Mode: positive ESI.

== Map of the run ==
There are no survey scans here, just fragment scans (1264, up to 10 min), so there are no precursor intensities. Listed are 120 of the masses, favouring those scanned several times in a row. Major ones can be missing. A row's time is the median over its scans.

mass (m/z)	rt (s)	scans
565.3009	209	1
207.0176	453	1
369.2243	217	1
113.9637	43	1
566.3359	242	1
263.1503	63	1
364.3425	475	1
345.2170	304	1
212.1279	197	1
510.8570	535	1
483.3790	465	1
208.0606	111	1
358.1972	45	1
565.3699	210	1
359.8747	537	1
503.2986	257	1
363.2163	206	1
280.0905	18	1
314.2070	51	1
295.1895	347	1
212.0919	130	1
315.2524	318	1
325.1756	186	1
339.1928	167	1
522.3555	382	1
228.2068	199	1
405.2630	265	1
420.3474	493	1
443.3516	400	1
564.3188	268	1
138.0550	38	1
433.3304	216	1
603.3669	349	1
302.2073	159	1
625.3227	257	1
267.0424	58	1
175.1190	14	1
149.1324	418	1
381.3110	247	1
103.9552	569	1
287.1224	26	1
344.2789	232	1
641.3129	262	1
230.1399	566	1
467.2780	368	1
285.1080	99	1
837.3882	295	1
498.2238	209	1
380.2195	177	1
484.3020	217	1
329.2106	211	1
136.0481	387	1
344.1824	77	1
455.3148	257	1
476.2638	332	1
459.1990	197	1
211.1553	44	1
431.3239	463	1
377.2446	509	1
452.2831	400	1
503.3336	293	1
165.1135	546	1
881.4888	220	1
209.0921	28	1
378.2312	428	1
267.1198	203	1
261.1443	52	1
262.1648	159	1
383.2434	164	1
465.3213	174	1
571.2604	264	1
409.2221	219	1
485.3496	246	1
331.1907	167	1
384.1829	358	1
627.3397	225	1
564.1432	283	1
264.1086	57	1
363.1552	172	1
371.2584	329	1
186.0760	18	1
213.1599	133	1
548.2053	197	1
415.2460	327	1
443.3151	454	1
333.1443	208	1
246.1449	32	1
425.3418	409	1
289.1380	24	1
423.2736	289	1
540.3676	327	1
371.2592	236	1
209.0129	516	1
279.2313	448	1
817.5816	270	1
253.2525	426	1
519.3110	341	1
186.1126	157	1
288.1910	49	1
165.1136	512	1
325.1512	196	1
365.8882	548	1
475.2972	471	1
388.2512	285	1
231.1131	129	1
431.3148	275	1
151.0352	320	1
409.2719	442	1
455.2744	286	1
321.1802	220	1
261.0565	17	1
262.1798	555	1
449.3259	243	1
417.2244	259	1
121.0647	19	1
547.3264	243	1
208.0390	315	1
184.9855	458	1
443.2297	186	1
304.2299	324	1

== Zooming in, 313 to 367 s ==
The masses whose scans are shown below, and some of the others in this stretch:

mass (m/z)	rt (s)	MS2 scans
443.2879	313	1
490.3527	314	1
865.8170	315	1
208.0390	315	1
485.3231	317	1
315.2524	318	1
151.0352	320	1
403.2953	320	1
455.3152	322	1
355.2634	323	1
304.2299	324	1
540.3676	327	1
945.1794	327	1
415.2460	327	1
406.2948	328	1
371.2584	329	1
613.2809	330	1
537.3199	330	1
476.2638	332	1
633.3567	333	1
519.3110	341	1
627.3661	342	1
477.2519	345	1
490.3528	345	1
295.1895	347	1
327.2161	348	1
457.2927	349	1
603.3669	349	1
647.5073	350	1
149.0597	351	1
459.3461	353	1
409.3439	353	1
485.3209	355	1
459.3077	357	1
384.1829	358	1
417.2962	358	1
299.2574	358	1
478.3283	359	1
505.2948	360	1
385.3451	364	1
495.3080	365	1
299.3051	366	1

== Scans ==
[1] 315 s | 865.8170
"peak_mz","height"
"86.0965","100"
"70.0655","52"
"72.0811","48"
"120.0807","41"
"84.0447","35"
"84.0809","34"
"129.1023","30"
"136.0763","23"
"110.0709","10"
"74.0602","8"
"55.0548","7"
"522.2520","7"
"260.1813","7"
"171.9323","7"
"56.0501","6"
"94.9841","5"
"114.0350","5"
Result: By mass alone: 136.0763 C8H10NO+, 129.1023 C6H13N2O+, 120.0807 C8H10N+, 110.0709 C5H8N3+, 86.0965 C5H12N+, 84.0809 C5H10N+, 84.0447 C4H6NO+, 74.0602 C3H8NO+, 72.0811 C4H10N+, 70.0655 C4H8N+, 56.0501 C3H6N+, 55.0548 C4H7+. Commonly read as 136.0763 (tyrosine immonium), 120.0807 (phenylalanine immonium), 86.0965 (leucine or isoleucine immonium), though other structures fit. No formula scored well. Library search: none.

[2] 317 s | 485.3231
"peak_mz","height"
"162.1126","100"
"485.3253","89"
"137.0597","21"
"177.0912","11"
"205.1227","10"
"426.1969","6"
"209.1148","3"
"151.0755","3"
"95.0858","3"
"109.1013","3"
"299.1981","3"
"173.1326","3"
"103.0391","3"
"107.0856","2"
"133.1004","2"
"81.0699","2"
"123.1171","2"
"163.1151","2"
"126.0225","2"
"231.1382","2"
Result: Tentative composition C28H46NaO5+. Another ion of the same compound would help confirm this.

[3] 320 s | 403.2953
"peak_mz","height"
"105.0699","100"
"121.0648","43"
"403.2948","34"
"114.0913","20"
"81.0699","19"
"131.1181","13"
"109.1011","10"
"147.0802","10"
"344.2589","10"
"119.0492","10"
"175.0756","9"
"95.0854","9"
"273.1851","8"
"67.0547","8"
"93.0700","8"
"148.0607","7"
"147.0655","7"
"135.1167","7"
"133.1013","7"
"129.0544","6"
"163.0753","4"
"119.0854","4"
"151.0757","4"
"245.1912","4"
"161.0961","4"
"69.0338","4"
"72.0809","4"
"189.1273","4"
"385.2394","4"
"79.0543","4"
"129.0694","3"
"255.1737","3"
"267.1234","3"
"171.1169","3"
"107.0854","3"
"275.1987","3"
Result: Tentative composition C24H39N2O3+. Another ion of the same compound would help confirm this. Estimated probability 0.81.
Peak formulas, by exact mass: 403.2948 precursor; 344.2589 C22H34NO2+ loss of C2H5NO; 273.1851 C18H25O2+; 175.0756 C11H11O2+; 163.0753 C10H11O2+; 147.0802 C10H11O+; 135.1167 C10H15+; 133.1013 C10H13+; 131.1181 C6H15N2O+; 129.0544 C6H9O3+; 121.0648 C8H9O+; 119.0854 C9H11+; 119.0492 C8H7O+; 114.0913 C6H12NO+; 109.1011 C8H13+; 105.0699 C8H9+; 95.0854 C7H11+; 93.0700 C7H9+; 81.0699 C6H9+; 67.0547 C5H7+

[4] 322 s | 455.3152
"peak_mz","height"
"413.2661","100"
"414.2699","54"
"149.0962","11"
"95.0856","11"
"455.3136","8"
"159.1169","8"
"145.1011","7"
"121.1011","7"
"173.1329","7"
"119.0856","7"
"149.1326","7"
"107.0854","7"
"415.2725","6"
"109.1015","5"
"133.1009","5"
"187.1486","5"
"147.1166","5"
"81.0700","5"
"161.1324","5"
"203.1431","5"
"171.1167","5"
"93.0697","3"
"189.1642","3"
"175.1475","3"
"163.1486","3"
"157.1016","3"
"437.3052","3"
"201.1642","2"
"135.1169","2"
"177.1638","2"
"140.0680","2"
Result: Ion formula C29H43O4+; adduct and structure open. A better scan would help confirm this.

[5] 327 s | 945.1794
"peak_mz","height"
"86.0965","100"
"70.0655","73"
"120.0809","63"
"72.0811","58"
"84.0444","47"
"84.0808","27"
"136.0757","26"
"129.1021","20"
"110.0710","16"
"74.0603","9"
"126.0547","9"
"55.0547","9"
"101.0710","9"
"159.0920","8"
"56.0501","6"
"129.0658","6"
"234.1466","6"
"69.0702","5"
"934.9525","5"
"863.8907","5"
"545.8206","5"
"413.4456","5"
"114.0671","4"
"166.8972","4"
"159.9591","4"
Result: By mass alone: 159.0920 C10H11N2+, 136.0757 C8H10NO+, 129.0658 C5H9N2O2+, 120.0809 C8H10N+, 110.0710 C5H8N3+, 101.0710 C4H9N2O+, 86.0965 C5H12N+, 84.0808 C5H10N+, 84.0444 C4H6NO+, 74.0603 C3H8NO+, 72.0811 C4H10N+, 70.0655 C4H8N+, 69.0702 C5H9+, 56.0501 C3H6N+, 55.0547 C4H7+. Commonly read as 136.0757 (tyrosine immonium), 120.0809 (phenylalanine immonium), 110.0710 (histidine immonium), though other structures fit. No formula scored well. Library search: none.

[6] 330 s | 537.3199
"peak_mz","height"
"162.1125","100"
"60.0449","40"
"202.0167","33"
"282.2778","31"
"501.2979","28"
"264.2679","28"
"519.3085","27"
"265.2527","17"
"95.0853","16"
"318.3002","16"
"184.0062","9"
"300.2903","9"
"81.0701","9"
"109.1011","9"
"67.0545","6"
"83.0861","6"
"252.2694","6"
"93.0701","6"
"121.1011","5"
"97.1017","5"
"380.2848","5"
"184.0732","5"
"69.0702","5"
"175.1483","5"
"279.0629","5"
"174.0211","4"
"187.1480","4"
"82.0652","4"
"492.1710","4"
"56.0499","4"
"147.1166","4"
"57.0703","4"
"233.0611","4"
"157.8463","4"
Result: Precursor loses H2O to 519.3085, 2 H2O to 501.2979. By mass alone: 162.1125 C7H16NO3+, 121.1011 C9H13+, 109.1011 C8H13+, 97.1017 C7H13+, 95.0853 C7H11+, 93.0701 C7H9+, 83.0861 C6H11+, 81.0701 C6H9+, 67.0545 C5H7+, 60.0449 C2H6NO+. No formula scored well. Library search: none.

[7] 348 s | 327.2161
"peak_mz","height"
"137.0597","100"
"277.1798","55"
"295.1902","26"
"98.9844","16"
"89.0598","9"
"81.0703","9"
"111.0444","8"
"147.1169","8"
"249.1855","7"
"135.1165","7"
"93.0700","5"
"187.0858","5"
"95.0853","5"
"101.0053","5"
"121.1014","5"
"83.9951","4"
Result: C18H31O5+; most likely C18H30O5 as [M+H]+. No structure assigned. Estimated probability 0.86.
Peak formulas, by exact mass: 295.1902 C17H27O4+ loss of CH4O; 277.1798 C17H25O3+; 249.1855 C16H25O2+ loss of C2H6O3; 147.1169 C11H15+; 137.0597 C8H9O2+; 135.1165 C10H15+; 121.1014 C9H13+; 111.0444 C6H7O2+; 95.0853 C7H11+; 93.0700 C7H9+; 81.0703 C6H9+

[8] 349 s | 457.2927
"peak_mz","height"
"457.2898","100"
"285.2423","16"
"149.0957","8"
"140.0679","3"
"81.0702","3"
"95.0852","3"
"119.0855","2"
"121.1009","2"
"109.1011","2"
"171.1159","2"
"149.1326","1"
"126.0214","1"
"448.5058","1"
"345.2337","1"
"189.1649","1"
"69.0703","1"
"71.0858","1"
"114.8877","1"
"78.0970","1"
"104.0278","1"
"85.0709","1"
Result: By mass alone: 149.1326 C11H17+, 121.1009 C9H13+, 119.0855 C9H11+, 109.1011 C8H13+, 95.0852 C7H11+, 81.0702 C6H9+, 71.0858 C5H11+, 69.0703 C5H9+. No formula scored well. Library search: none.

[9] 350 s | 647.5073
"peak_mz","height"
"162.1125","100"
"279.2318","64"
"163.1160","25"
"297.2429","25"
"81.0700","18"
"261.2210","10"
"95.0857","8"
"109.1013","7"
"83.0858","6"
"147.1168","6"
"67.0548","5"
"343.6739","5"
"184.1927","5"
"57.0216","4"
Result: By mass alone: 162.1125 C7H16NO3+, 147.1168 C11H15+, 109.1013 C8H13+, 95.0857 C7H11+, 83.0858 C6H11+, 81.0700 C6H9+, 67.0548 C5H7+. No formula scored well. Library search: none.

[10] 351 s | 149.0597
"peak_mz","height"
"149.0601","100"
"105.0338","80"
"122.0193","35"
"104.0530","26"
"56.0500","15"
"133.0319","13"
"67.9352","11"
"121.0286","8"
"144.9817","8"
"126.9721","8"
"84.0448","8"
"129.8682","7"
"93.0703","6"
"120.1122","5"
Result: C9H9O2+; most likely C9H8O2 as [M+H]+. No structure assigned.

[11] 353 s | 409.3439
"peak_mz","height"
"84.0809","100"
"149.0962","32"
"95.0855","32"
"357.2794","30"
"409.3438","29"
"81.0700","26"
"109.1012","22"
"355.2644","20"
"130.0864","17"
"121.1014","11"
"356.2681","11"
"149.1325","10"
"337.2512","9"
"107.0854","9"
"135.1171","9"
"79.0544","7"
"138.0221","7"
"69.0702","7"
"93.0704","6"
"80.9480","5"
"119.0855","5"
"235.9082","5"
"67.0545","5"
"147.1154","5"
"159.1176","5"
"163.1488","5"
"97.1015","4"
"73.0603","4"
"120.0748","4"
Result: A weak lead: FA 18:2 amide of lysine, C24H44N2O3, [M+H]+. Estimated probability 0.54.
Peak formulas, by exact mass: 409.3438 precursor; 163.1488 C12H19+; 159.1176 C12H15+; 149.1325 C11H17+; 149.0962 C10H13O+; 135.1171 C10H15+; 130.0864 C6H12NO2+; 121.1014 C9H13+; 119.0855 C9H11+; 109.1012 C8H13+; 107.0854 C8H11+; 97.1015 C7H13+; 95.0855 C7H11+; 93.0704 C7H9+; 84.0809 C5H10N+; 81.0700 C6H9+; 79.0544 C6H7+; 69.0702 C5H9+; 67.0545 C5H7+

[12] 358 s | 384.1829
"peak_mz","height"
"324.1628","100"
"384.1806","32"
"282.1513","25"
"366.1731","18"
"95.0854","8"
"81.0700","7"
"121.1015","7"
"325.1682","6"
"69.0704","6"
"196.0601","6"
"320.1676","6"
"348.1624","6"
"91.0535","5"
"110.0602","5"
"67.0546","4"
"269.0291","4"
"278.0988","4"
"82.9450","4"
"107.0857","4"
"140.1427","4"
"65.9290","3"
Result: Tentative composition C19H30NO5S+. Estimated probability 0.54.
Peak formulas, by exact mass: 384.1806 precursor; 366.1731 C19H28NO4S+ loss of H2O; 348.1624 C19H26NO3S+ loss of 2 H2O; 324.1628 C17H26NO3S+ loss of C2H4O2; 320.1676 C18H26NO2S+ loss of CH2O2 + H2O; 282.1513 C15H24NO2S+; 196.0601 C9H10NO4+; 140.1427 C9H18N+; 121.1015 C9H13+; 110.0602 C6H8NO+; 107.0857 C8H11+; 95.0854 C7H11+; 91.0535 C7H7+; 81.0700 C6H9+; 69.0704 C5H9+; 67.0546 C5H7+
Ranked candidates for C19H29NO5S [M+H]+: CC1=CC(=O)OC2CC(CCCCCCC1)OC(O)(C1CSC(=O)N1)C2, p=0.17; none of these, p=0.83

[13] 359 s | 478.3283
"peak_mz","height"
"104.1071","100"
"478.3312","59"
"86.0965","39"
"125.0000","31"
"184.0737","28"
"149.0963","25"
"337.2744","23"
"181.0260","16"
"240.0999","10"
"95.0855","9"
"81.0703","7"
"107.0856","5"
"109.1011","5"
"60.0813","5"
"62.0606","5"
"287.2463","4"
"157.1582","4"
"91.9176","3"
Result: C24H49NO6P+; most likely C24H48NO6P as [M+H]+. No structure assigned. Estimated probability 0.92. Likely class: Glycerophospholipids.
Peak formulas, by exact mass: 478.3312 precursor; 337.2744 C21H37O3+; 240.0999 C8H19NO5P+; 184.0737 C5H15NO4P+; 181.0260 C5H10O5P+; 157.1582 C10H21O+; 149.0963 C10H13O+; 125.0000 C2H6O4P+; 109.1011 C8H13+; 107.0856 C8H11+; 104.1071 C5H14NO+; 95.0855 C7H11+; 86.0965 C5H12N+; 81.0703 C6H9+; 62.0606 C2H8NO+; 60.0813 C3H10N+

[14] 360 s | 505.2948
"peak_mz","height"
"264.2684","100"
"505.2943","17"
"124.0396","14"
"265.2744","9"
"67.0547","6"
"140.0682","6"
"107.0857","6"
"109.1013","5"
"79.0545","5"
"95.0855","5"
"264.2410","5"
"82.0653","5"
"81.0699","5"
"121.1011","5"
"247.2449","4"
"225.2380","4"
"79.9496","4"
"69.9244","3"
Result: By mass alone: 124.0396 C6H6NO2+, 109.1013 C8H13+, 107.0857 C8H11+, 67.0547 C5H7+. No formula scored well. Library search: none.

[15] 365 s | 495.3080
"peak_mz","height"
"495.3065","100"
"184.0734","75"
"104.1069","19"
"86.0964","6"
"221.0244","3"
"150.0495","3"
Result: By mass alone: 104.1069 C5H14NO+, 86.0964 C5H12N+. Commonly read as 104.1069 (choline), though other structures fit. No formula scored well. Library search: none.

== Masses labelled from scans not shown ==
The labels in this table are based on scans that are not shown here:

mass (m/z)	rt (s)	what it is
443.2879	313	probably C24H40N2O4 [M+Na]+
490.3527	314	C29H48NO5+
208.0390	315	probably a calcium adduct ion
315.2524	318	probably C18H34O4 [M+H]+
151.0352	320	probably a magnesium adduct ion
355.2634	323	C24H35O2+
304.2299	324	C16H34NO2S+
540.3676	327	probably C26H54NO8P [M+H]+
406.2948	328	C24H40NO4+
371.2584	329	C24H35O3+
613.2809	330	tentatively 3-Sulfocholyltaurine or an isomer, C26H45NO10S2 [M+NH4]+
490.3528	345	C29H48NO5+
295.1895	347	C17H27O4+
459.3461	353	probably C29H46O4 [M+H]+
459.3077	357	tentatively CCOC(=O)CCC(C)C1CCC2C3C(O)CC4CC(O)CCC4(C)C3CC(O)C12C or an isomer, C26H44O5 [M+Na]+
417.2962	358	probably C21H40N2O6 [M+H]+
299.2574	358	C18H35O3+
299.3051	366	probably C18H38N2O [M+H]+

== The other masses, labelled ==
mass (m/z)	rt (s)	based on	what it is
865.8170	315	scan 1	unlabelled
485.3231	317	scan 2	tentatively C28H46NaO5+
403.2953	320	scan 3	tentatively C24H39N2O3+
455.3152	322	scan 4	probably C29H43O4+
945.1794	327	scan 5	unlabelled
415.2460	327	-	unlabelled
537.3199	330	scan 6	unlabelled
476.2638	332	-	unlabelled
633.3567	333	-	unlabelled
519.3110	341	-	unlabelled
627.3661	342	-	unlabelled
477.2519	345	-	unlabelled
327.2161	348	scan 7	probably C18H30O5 [M+H]+
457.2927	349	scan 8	unlabelled
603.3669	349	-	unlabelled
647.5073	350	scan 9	unlabelled
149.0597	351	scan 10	probably C9H8O2 [M+H]+
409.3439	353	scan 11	tentatively FA 18:2 amide of lysine, C24H44N2O3 [M+H]+
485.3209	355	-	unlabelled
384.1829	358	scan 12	tentatively C19H30NO5S+
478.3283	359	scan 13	probably C24H48NO6P [M+H]+
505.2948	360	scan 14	unlabelled
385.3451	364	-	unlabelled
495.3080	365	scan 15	unlabelled